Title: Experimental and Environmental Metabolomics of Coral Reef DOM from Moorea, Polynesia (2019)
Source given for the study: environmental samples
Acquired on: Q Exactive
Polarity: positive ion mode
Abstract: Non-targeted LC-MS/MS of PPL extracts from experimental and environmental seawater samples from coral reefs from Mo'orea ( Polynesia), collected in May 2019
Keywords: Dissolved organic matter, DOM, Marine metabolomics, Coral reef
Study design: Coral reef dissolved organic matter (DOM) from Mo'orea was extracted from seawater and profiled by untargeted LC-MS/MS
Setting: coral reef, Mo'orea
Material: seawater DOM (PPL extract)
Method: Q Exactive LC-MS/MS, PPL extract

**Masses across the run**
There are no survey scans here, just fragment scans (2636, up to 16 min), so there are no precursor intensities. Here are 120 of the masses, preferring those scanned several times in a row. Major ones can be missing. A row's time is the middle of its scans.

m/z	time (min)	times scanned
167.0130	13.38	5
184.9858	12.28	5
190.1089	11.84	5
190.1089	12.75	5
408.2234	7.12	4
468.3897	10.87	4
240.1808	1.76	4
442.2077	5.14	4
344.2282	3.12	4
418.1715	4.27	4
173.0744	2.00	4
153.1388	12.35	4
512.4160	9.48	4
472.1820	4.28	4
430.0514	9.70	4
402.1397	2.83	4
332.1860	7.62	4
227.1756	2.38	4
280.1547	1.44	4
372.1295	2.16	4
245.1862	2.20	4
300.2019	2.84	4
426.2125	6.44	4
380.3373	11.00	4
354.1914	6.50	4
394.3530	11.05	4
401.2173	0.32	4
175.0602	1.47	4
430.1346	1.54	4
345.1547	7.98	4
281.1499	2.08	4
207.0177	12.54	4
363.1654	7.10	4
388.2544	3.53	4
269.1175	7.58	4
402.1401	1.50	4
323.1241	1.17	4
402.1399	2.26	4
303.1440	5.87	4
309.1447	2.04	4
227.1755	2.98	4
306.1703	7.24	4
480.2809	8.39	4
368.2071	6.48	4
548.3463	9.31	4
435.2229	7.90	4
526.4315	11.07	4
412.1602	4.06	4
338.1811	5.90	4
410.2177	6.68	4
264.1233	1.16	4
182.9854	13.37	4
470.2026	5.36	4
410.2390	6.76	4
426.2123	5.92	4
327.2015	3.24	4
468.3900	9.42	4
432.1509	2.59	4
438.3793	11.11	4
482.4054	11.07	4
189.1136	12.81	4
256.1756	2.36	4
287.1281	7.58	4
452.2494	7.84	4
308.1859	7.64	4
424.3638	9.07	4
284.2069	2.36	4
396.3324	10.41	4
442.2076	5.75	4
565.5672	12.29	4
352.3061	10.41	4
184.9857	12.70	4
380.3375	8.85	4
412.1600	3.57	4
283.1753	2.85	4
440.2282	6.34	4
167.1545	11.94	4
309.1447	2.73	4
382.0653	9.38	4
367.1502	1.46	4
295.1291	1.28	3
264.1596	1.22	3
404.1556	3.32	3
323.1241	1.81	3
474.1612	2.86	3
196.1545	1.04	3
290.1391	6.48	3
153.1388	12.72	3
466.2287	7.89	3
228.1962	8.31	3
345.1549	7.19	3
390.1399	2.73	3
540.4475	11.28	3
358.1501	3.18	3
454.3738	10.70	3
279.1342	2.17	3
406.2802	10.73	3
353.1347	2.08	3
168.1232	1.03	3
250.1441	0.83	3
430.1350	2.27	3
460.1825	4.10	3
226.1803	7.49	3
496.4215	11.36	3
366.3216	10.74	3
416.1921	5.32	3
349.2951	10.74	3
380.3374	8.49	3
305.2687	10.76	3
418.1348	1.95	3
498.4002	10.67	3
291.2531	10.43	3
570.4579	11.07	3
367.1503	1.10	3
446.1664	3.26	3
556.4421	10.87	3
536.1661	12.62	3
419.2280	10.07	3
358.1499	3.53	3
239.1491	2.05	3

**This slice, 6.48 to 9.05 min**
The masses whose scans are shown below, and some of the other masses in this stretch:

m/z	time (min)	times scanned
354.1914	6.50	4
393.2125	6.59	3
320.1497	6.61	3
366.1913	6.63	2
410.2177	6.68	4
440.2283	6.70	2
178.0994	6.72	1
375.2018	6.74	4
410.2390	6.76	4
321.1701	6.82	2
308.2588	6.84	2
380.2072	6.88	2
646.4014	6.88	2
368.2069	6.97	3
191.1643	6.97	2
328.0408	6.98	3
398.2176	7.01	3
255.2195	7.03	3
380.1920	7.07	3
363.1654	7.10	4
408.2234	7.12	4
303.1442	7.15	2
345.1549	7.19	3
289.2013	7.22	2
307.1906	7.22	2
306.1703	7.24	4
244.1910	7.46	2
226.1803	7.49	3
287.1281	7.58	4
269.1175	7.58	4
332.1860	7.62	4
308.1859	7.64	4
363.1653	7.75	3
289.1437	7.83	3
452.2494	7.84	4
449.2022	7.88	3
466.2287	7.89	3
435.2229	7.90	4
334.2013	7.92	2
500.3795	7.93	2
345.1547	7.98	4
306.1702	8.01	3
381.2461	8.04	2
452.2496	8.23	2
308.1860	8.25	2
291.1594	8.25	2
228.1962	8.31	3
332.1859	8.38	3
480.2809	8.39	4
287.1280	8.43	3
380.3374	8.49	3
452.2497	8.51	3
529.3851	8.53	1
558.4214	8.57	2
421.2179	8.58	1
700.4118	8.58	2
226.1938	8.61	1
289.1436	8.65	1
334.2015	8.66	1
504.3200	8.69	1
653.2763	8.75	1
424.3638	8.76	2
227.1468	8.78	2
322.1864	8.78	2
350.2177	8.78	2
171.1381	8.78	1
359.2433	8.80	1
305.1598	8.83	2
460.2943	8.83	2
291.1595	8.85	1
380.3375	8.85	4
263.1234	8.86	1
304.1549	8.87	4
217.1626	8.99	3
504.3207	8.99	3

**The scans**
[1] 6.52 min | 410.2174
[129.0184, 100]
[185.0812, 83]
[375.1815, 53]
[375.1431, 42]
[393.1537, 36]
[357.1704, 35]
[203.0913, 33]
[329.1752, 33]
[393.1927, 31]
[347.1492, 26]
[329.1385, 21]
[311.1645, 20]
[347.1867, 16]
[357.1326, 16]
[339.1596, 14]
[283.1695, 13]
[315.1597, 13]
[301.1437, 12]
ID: Ion C21H32NO7+, likely [M+NH4]+ of C21H28O7; structure open.
Peak assignments: 129.0184 C5H5O4+ | 185.0812 C9H13O4+ | 203.0913 C9H15O5+ | 283.1695 C19H23O2+ | 301.1437 C18H21O4+ | 311.1645 C20H23O3+ | 315.1597 C19H23O4+ | 329.1385 C19H21O5+ | 329.1752 C20H25O4+ | 339.1596 C21H23O4+ | 347.1492 C19H23O6+ | 347.1867 C20H27O5+ | 357.1704 C21H25O5+ | 375.1815 C21H27O6+

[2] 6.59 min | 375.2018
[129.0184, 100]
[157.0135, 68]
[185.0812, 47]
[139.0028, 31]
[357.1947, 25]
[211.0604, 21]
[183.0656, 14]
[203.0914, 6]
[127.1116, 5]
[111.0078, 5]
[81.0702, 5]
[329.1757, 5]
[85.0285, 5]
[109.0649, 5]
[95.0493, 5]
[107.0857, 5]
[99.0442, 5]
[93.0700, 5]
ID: Ion C18H31O8+, likely [M+H]+ of C18H30O8; structure open.
Peak assignments: 81.0702 C6H9+ | 85.0285 C4H5O2+ | 93.0700 C7H9+ | 95.0493 C6H7O+ | 99.0442 C5H7O2+ | 107.0857 C8H11+ | 109.0649 C7H9O+ | 111.0078 C5H3O3+ | 127.1116 C8H15O+ | 129.0184 C5H5O4+ | 157.0135 C6H5O5+ | 183.0656 C9H11O4+ | 185.0812 C9H13O4+ | 203.0914 C9H15O5+

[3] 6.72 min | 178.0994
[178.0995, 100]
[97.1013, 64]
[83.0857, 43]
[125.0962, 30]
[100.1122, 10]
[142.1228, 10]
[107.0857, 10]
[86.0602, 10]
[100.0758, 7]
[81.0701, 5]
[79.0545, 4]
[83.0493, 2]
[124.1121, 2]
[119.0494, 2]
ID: [M+H]+ of C8H16ClNO; best candidate, uncertain: 8-chlorooctanamide, NC(=O)CCCCCCCCl. Class: Fatty Acyls.
Peak assignments: 79.0545 C6H7+ | 81.0701 C6H9+ | 83.0857 C6H11+ | 86.0602 C4H8NO+ | 97.1013 C7H13+ | 100.0758 C5H10NO+ | 100.1122 C6H14N+ | 142.1228 C8H16NO+ | 178.0995 C8H17ClNO+ (precursor)
Ranked candidates for C8H16ClNO [M+H]+: 8-chlorooctanamide, NC(=O)CCCCCCCCl: 0.64 | not listed: 0.36

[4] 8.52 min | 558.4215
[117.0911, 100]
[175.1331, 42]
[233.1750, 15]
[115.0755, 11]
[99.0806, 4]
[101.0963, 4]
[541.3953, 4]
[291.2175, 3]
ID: [M+NH4]+ of C27H56O10; best candidate, uncertain: PPG (9), CC(O)COC(C)COC(C)COC(C)COC(C)COC(C)COC(C)COC(C)COC(C)CO. Class: Organooxygen compounds.
Peak assignments: 99.0806 C6H11O+ | 115.0755 C6H11O2+ | 117.0911 C6H13O2+ | 175.1331 C9H19O3+ | 233.1750 C12H25O4+
Ranked candidates for C27H56O10 [M+NH4]+: PPG (9), CC(O)COC(C)COC(C)COC(C)COC(C)COC(C)COC(C)COC(C)COC(C)CO: 0.67 | not listed: 0.33

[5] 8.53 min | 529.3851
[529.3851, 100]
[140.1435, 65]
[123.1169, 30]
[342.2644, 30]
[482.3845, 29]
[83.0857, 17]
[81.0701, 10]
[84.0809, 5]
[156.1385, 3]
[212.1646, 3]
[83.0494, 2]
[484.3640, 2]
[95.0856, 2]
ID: Ion formula probably C28H53N2O7+.
Peak assignments: 81.0701 C6H9+ | 83.0857 C6H11+ | 84.0809 C5H10N+ | 123.1169 C9H15+ | 140.1435 C9H18N+ | 156.1385 C9H18NO+ | 212.1646 C12H22NO2+ | 342.2644 C19H36NO4+ | 529.3851 C28H53N2O7+ (precursor)

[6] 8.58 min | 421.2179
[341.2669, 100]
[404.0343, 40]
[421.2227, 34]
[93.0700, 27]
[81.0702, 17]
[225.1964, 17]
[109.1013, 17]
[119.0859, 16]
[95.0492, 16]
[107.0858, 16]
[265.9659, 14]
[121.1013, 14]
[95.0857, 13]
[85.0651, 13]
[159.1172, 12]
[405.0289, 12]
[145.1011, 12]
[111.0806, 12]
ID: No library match. Formula: undetermined. Fragments with one fitting formula: 159.1172 C12H15+, 145.1011 C11H13+, 121.1013 C9H13+, 119.0859 C9H11+, 111.0806 C7H11O+, 109.1013 C8H13+, 107.0858 C8H11+, 95.0857 C7H11+, 95.0492 C6H7O+, 93.0700 C7H9+, 85.0651 C5H9O+, 81.0702 C6H9+.

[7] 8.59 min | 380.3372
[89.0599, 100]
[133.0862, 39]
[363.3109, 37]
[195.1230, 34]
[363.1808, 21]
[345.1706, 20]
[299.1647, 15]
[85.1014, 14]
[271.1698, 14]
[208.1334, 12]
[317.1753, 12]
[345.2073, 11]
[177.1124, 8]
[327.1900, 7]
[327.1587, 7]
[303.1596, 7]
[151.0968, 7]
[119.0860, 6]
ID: Likely 3,6,9,12-Tetraoxatetracosan-1-ol, CCCCCCCCCCCCOCCOCCOCCOCCO or a close isomer (C20H42O5, [M+NH4]+). Class: Organooxygen compounds.
Peak assignments: 85.1014 C6H13+ | 119.0860 C9H11+ | 151.0968 C6H15O4+ | 195.1230 C8H19O5+ | 363.3109 C20H43O5+
Ranked candidates for C20H42O5 [M+NH4]+: 3,6,9,12-Tetraoxatetracosan-1-ol, CCCCCCCCCCCCOCCOCCOCCOCCO: 0.36 | not listed: 0.64

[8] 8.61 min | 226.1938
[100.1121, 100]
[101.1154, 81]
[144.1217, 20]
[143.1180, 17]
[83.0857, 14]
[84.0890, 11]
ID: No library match. Formula: undetermined.

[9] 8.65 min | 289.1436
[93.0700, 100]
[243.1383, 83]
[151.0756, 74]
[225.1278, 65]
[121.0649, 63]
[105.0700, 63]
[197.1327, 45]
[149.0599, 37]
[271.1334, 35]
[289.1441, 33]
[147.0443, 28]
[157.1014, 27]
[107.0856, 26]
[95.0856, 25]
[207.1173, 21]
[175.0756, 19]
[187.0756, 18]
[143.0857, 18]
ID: Composition C17H21O4+; not identified further.
Peak assignments: 93.0700 C7H9+ | 95.0856 C7H11+ | 105.0700 C8H9+ | 107.0856 C8H11+ | 121.0649 C8H9O+ | 143.0857 C11H11+ | 147.0443 C9H7O2+ | 149.0599 C9H9O2+ | 151.0756 C9H11O2+ | 157.1014 C12H13+ | 175.0756 C11H11O2+ | 187.0756 C12H11O2+ | 197.1327 C15H17+ | 207.1173 C16H15+ | 225.1278 C16H17O+ | 243.1383 C16H19O2+ | 271.1334 C17H19O3+ | 289.1441 C17H21O4+ (precursor)

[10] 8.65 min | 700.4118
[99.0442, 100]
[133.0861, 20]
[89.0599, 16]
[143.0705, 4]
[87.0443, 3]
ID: Ion C32H62NO15+, likely [M+NH4]+ of C32H58O15; structure open.
Peak assignments: 89.0599 C4H9O2+ | 99.0442 C5H7O2+ | 133.0861 C6H13O3+ | 143.0705 C7H11O3+

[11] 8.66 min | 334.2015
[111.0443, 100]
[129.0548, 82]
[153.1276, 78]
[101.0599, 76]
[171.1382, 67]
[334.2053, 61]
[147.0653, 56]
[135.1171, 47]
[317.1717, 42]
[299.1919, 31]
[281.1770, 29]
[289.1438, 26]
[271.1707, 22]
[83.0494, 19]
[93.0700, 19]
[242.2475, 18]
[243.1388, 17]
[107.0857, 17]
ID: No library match. Tentative formulas, best first: C19H28NO4+, score 0.86. Top candidate: [M+NH4]+ of C19H24O4. Assuming C19H28NO4+: assigned product ions: 289.1438 C17H21O4+, 243.1388 C16H19O2+, 171.1382 C10H19O2+, 153.1276 C10H17O+, 147.0653 C6H11O4+, 135.1171 C10H15+, 129.0548 C6H9O3+, 111.0443 C6H7O2+, 107.0857 C8H11+, 101.0599 C5H9O2+, 93.0700 C7H9+, 83.0494 C5H7O+. Mass differences fit C2H7N to 289.1438, C3H9NO2 to 243.1388.

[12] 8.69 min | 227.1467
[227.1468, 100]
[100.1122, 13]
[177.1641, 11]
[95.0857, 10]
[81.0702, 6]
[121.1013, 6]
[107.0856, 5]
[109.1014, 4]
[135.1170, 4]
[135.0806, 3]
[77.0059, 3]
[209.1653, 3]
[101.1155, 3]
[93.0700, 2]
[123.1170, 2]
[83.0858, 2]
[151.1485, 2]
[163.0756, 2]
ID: Ion C13H23OS+, likely [M+H]+ of C13H22OS; structure open. A better scan would help confirm this.
Peak assignments: 77.0059 C2H5OS+ | 81.0702 C6H9+ | 83.0858 C6H11+ | 93.0700 C7H9+ | 95.0857 C7H11+ | 107.0856 C8H11+ | 109.1014 C8H13+ | 121.1013 C9H13+ | 123.1170 C9H15+ | 135.0806 C9H11O+ | 135.1170 C10H15+ | 151.1485 C11H19+ | 177.1641 C13H21+ | 227.1468 C13H23OS+ (precursor)

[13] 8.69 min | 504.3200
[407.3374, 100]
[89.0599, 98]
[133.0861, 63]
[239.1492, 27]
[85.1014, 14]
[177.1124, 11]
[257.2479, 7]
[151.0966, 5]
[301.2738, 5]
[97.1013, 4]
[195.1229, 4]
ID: Likely C12-alkyl-5-ethoxy-sulfate, CCCCCCCCCCCCOCCOCCOCCOCCOCCOS(=O)(=O)O or a close isomer (C22H46O9S, [M+NH4]+).
Peak assignments: 85.1014 C6H13+ | 89.0599 C4H9O2+ | 133.0861 C6H13O3+ | 151.0966 C6H15O4+ | 177.1124 C8H17O4+ | 239.1492 C10H23O6+ | 257.2479 C16H33O2+ | 301.2738 C18H37O3+ | 407.3374 C22H47O6+

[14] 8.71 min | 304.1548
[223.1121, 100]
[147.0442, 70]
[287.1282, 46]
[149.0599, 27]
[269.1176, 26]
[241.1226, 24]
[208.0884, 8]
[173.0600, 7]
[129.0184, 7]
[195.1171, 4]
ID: Ion C17H22NO4+, likely [M+NH4]+ of C17H18O4; structure open.
Peak assignments: 129.0184 C5H5O4+ | 147.0442 C9H7O2+ | 149.0599 C9H9O2+ | 173.0600 C11H9O2+ | 223.1121 C16H15O+ | 241.1226 C16H17O2+ | 269.1176 C17H17O3+ | 287.1282 C17H19O4+

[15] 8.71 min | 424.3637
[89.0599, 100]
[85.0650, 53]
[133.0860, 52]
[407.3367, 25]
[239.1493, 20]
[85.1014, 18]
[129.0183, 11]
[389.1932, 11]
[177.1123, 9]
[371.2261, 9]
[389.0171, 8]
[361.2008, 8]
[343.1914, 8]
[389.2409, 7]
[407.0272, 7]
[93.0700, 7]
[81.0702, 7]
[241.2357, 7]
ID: Likely Laureth-5, CCCCCCCCCCCCOCCOCCOCCOCCOCCO or a close isomer (C22H46O6, [M+NH4]+).
Peak assignments: 81.0702 C6H9+ | 85.0650 C5H9O+ | 85.1014 C6H13+ | 93.0700 C7H9+ | 239.1493 C10H23O6+ | 407.3367 C22H47O6+
Ranked candidates for C22H46O6 [M+NH4]+: Laureth-5, CCCCCCCCCCCCOCCOCCOCCOCCOCCO: 0.50 | not listed: 0.50

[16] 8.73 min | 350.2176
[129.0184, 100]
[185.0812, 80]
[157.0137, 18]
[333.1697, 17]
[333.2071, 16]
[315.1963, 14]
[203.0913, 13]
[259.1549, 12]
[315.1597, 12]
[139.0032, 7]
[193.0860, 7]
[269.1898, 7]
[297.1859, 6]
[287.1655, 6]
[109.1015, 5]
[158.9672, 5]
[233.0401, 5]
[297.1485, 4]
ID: Ion C16H32NO7+, likely [M+NH4]+ of C16H28O7; structure open.
Peak assignments: 109.1015 C8H13+ | 129.0184 C5H5O4+ | 157.0137 C6H5O5+ | 185.0812 C9H13O4+ | 203.0913 C9H15O5+ | 259.1549 C13H23O5+

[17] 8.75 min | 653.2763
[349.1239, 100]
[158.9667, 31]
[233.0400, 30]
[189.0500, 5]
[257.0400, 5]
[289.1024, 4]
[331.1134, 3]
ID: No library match. Tentative formulas, best first: C29H50O12PS+, score 0.67. Top candidate: [M+H]+ of C29H49O12PS. Assuming C29H50O12PS+: assigned ions: 257.0400 C11H14O3PS+, 233.0400 C9H14O3PS+.

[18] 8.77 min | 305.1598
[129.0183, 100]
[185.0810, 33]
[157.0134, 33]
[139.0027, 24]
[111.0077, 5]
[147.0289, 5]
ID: Ion C14H25O7+, likely [M+H]+ of C14H24O7; structure open. Class: Carboxylic acids and derivatives.
Peak assignments: 111.0077 C5H3O3+ | 129.0183 C5H5O4+ | 147.0289 C5H7O5+ | 157.0134 C6H5O5+ | 185.0810 C9H13O4+
Ranked candidates for C14H24O7 [M+H]+: CCCCOC(=O)CC(O)(CC(=O)OCC)C(=O)OCC: 0.06 | 5-butoxy-3-butoxycarbonyl-3-hydroxy-5-oxopentanoic acid, CCCCOC(=O)CC(O)(CC(=O)O)C(=O)OCCCC: 0.05 | 1,3-Dibutyl citrate, CCCCOC(=O)CC(O)(CC(=O)OCCCC)C(=O)O: 0.05 | not listed: 0.84

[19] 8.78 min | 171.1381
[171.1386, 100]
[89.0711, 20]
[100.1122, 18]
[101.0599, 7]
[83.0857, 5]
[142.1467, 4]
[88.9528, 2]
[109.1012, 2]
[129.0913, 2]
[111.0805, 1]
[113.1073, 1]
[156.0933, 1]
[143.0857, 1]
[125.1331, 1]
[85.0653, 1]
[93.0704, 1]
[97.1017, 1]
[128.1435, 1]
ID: Ion C10H19O2+, likely [M+H]+ of C10H18O2; structure open.

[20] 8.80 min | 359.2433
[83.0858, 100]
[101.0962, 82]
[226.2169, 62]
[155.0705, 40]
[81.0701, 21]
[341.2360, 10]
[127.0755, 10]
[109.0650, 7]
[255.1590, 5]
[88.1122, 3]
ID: Ion C19H35O6+, likely [M+H]+ of C19H34O6; structure open.
Peak assignments: 81.0701 C6H9+ | 83.0858 C6H11+ | 101.0962 C6H13O+ | 109.0650 C7H9O+ | 127.0755 C7H11O2+ | 155.0705 C8H11O3+ | 255.1590 C14H23O4+

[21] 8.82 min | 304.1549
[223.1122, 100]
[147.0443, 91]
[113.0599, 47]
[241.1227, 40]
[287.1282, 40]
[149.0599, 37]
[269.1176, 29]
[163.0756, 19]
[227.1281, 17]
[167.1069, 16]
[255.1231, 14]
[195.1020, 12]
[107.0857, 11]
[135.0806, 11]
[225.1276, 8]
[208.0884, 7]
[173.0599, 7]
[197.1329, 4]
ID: Ion C17H22NO4+, likely [M+NH4]+ of C17H18O4; structure open.
Peak assignments: 107.0857 C8H11+ | 113.0599 C6H9O2+ | 135.0806 C9H11O+ | 147.0443 C9H7O2+ | 149.0599 C9H9O2+ | 163.0756 C10H11O2+ | 167.1069 C10H15O2+ | 173.0599 C11H9O2+ | 195.1020 C11H15O3+ | 223.1122 C16H15O+ | 225.1276 C16H17O+ | 227.1281 C12H19O4+ | 241.1227 C16H17O2+ | 269.1176 C17H17O3+ | 287.1282 C17H19O4+

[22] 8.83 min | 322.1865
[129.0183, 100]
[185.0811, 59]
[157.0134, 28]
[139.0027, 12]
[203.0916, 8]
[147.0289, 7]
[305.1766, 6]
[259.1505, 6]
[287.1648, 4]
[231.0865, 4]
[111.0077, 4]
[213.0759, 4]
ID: Comes out with scan 18, and the two masses fit one molecule, C14H24O7, as [M+H]+ there and [M+NH4]+ here. Tentatively 1,3-Dibutyl citrate, CCCCOC(=O)CC(O)(CC(=O)OCCCC)C(=O)O or a related isomer (C14H24O7, [M+NH4]+). Class: Carboxylic acids and derivatives.
Peak assignments: 129.0183 C5H5O4+ | 147.0289 C5H7O5+ | 157.0134 C6H5O5+ | 203.0916 C9H15O5+
Ranked candidates for C14H24O7 [M+NH4]+: 1,3-Dibutyl citrate, CCCCOC(=O)CC(O)(CC(=O)OCCCC)C(=O)O: 0.28 | 5-butoxy-3-butoxycarbonyl-3-hydroxy-5-oxopentanoic acid, CCCCOC(=O)CC(O)(CC(=O)O)C(=O)OCCCC: 0.09 | not listed: 0.63

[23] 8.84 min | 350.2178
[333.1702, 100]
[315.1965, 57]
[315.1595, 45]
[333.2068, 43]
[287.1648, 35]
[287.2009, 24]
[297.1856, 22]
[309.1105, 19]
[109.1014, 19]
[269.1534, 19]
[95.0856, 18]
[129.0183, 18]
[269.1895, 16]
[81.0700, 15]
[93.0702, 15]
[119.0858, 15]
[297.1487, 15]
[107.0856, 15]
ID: Composition C16H32NO7+; not identified further. A better scan would help confirm this. Some main peaks are unassigned, so the spectrum may be mixed.

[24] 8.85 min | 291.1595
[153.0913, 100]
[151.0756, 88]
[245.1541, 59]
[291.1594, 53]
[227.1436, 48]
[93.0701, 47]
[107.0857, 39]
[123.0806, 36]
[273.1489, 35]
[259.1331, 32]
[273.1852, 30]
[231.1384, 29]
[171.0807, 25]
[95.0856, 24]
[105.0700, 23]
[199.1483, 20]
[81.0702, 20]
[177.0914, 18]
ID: Composition C17H23O4+; not identified further. May be an in-source fragment.
Peak assignments: 81.0702 C6H9+ | 93.0701 C7H9+ | 95.0856 C7H11+ | 105.0700 C8H9+ | 107.0857 C8H11+ | 123.0806 C8H11O+ | 151.0756 C9H11O2+ | 153.0913 C9H13O2+ | 171.0807 C12H11O+ | 177.0914 C11H13O2+ | 199.1483 C15H19+ | 227.1436 C16H19O+ | 231.1384 C15H19O2+ | 245.1541 C16H21O2+ | 259.1331 C16H19O3+ | 273.1489 C17H21O3+ | 291.1594 C17H23O4+ (precursor)

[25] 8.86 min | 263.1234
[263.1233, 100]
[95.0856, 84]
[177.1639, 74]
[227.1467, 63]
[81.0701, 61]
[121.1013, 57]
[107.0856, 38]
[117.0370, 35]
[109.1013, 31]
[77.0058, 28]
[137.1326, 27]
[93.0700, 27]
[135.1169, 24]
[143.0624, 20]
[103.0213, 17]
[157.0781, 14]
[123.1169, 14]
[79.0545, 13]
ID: Ion formula probably C13H24ClOS+.
Peak assignments: 77.0058 C2H5OS+ | 79.0545 C6H7+ | 81.0701 C6H9+ | 93.0700 C7H9+ | 95.0856 C7H11+ | 103.0213 C4H7OS+ | 107.0856 C8H11+ | 109.1013 C8H13+ | 117.0370 C5H9OS+ | 121.1013 C9H13+ | 123.1169 C9H15+ | 135.1169 C10H15+ | 137.1326 C10H17+ | 143.0624 C8H12Cl+ | 157.0781 C9H14Cl+ | 177.1639 C13H21+ | 227.1467 C13H23OS+ | 263.1233 C13H24ClOS+ (precursor)

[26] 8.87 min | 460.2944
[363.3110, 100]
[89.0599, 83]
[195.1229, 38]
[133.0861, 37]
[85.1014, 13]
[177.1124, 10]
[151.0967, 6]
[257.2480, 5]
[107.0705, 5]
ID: Likely CCCCCCCCCCCCOCCOCCOCCOCCOS(=O)(=O)O or a close isomer (C20H42O8S, [M+NH4]+).
Peak assignments: 85.1014 C6H13+ | 89.0599 C4H9O2+ | 107.0705 C4H11O3+ | 133.0861 C6H13O3+ | 151.0967 C6H15O4+ | 177.1124 C8H17O4+ | 195.1229 C8H19O5+ | 257.2480 C16H33O2+ | 363.3110 C20H43O5+

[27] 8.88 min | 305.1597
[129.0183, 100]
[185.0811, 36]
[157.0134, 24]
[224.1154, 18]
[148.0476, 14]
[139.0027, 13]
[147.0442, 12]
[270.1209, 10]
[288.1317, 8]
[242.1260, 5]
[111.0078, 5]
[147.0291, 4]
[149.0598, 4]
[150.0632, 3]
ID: Elutes with scan 22, and together they fit one molecule, C14H24O7, as [M+NH4]+ there and [M+H]+ here. Going by this scan only: Tentatively 5-butoxy-3-butoxycarbonyl-3-hydroxy-5-oxopentanoic acid, CCCCOC(=O)CC(O)(CC(=O)O)C(=O)OCCCC or a related isomer (C14H24O7, [M+H]+).
Peak assignments: 111.0078 C5H3O3+ | 129.0183 C5H5O4+ | 147.0442 C9H7O2+ | 157.0134 C6H5O5+ | 185.0811 C9H13O4+
Ranked candidates for C14H24O7 [M+H]+: 5-butoxy-3-butoxycarbonyl-3-hydroxy-5-oxopentanoic acid, CCCCOC(=O)CC(O)(CC(=O)O)C(=O)OCCCC: 0.30 | 1,3-Dibutyl citrate, CCCCOC(=O)CC(O)(CC(=O)OCCCC)C(=O)O: 0.22 | CCCCOC(=O)CC(O)(CC(=O)OCC)C(=O)OCC: 0.03 | not listed: 0.45

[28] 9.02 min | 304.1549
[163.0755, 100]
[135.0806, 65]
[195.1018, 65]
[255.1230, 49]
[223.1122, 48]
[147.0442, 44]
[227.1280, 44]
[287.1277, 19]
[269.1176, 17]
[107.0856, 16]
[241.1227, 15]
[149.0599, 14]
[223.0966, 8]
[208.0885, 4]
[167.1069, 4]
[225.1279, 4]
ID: Ion C17H22NO4+, likely [M+NH4]+ of C17H18O4; structure open.
Peak assignments: 107.0856 C8H11+ | 135.0806 C9H11O+ | 147.0442 C9H7O2+ | 149.0599 C9H9O2+ | 163.0755 C10H11O2+ | 195.1018 C11H15O3+ | 223.0966 C12H15O4+ | 223.1122 C16H15O+ | 227.1280 C12H19O4+ | 241.1227 C16H17O2+ | 269.1176 C17H17O3+ | 287.1277 C17H19O4+

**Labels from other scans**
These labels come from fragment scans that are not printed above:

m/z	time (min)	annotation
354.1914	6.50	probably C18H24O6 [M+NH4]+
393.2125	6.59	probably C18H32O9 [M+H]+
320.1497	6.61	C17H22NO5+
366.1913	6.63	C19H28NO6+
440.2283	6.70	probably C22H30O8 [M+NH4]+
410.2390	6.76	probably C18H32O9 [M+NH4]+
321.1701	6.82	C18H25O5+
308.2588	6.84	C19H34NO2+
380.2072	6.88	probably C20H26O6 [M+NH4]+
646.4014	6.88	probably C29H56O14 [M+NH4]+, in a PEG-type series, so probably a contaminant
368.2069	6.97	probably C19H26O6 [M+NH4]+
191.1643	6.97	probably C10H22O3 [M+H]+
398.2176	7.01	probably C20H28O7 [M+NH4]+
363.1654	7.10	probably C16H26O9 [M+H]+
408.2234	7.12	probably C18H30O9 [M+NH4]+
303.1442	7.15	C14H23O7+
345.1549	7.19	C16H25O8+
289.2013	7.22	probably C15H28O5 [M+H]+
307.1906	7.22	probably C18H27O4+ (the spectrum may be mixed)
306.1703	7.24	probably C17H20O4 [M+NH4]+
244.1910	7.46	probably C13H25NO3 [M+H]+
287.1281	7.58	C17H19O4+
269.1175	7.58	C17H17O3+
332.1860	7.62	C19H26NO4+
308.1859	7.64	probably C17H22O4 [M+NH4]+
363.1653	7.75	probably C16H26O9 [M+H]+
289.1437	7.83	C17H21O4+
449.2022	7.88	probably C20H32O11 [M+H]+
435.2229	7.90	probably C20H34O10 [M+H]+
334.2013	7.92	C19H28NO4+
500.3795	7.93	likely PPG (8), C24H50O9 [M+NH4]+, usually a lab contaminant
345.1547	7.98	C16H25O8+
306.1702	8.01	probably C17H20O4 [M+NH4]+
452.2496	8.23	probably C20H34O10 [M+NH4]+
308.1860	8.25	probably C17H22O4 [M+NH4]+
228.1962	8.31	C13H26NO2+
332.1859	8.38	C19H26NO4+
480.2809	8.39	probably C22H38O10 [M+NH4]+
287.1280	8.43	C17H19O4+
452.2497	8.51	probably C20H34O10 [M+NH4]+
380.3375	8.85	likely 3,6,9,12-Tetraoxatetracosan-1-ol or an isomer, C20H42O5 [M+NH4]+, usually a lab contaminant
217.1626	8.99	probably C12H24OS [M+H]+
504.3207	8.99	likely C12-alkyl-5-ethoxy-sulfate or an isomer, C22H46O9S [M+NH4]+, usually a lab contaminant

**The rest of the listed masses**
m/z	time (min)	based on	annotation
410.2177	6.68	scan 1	probably C21H28O7 [M+NH4]+
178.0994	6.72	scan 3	tentatively 8-chlorooctanamide, C8H16ClNO [M+H]+
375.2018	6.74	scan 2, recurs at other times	probably C18H30O8 [M+H]+ (perhaps background, or a peak's tail)
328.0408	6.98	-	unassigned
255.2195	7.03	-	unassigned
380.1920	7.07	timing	probably [M+NH4]+ of the molecule that gives 363.1654 (C16H26O9)
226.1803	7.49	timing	probably [M+H-H2O]+ of the molecule that gives 244.1910 (C13H25NO3)
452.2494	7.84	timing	probably [M+NH4]+ of the molecule that gives 435.2229 (C20H34O10)
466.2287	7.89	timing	probably [M+NH4]+ of the molecule that gives 449.2022 (C20H32O11)
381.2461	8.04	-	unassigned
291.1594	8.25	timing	probably [M+H]+ of the molecule that gives 308.1860 (C17H22O4)
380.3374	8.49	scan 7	likely 3,6,9,12-Tetraoxatetracosan-1-ol or an isomer, C20H42O5 [M+NH4]+, usually a lab contaminant
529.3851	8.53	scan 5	tentatively C28H53N2O7+
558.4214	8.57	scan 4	tentatively PPG (9), C27H56O10 [M+NH4]+, usually a lab contaminant
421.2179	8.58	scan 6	unassigned
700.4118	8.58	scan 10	probably C32H58O15 [M+NH4]+, in a PEG-type series, so probably a contaminant
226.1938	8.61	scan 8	unassigned
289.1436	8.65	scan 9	C17H21O4+
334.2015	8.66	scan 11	unassigned
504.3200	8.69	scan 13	likely C12-alkyl-5-ethoxy-sulfate or an isomer, C22H46O9S [M+NH4]+, usually a lab contaminant
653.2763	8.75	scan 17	unassigned
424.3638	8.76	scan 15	likely Laureth-5 or an isomer, C22H46O6 [M+NH4]+, usually a lab contaminant
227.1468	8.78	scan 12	probably C13H22OS [M+H]+
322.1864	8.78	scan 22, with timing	tentatively 1,3-Dibutyl citrate or an isomer, C14H24O7 [M+NH4]+, usually a lab contaminant, though it may just be [M+NH4]+ of the molecule that gives 305.1598 (C14H24O7)
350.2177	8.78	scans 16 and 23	probably C16H28O7 [M+NH4]+
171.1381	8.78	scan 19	probably C10H18O2 [M+H]+
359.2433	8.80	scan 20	probably C19H34O6 [M+H]+
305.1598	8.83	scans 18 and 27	tentatively 5-butoxy-3-butoxycarbonyl-3-hydroxy-5-oxopentanoic acid or an isomer, C14H24O7 [M+H]+
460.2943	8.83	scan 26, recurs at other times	likely CCCCCCCCCCCCOCCOCCOCCOCCOS(=O)(=O)O or an isomer, C20H42O8S [M+NH4]+, usually a lab contaminant (perhaps background, or a peak's tail)
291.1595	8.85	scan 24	C17H23O4+
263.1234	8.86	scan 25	tentatively C13H24ClOS+
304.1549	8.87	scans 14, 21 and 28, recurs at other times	probably C17H18O4 [M+NH4]+ (perhaps background, or a peak's tail)

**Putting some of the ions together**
- At 7.10 min, 2 masses probably come from one molecule, C16H26O9: 363.1654 [M+H]+ and 380.1920 [M+NH4]+.
- At 7.46 min, 2 masses probably come from one molecule, C13H25NO3: 244.1910 [M+H]+ and 226.1803 [M+H-H2O]+.
- At 7.88 min, 2 masses probably come from one molecule, C20H32O11: 449.2022 [M+H]+ and 466.2287 [M+NH4]+.
- At 7.90 min, 2 masses probably come from one molecule, C20H34O10: 435.2229 [M+H]+ and 452.2494 [M+NH4]+.
- At 8.25 min, 2 masses probably come from one molecule, C17H22O4: 308.1860 [M+NH4]+ and 291.1594 [M+H]+.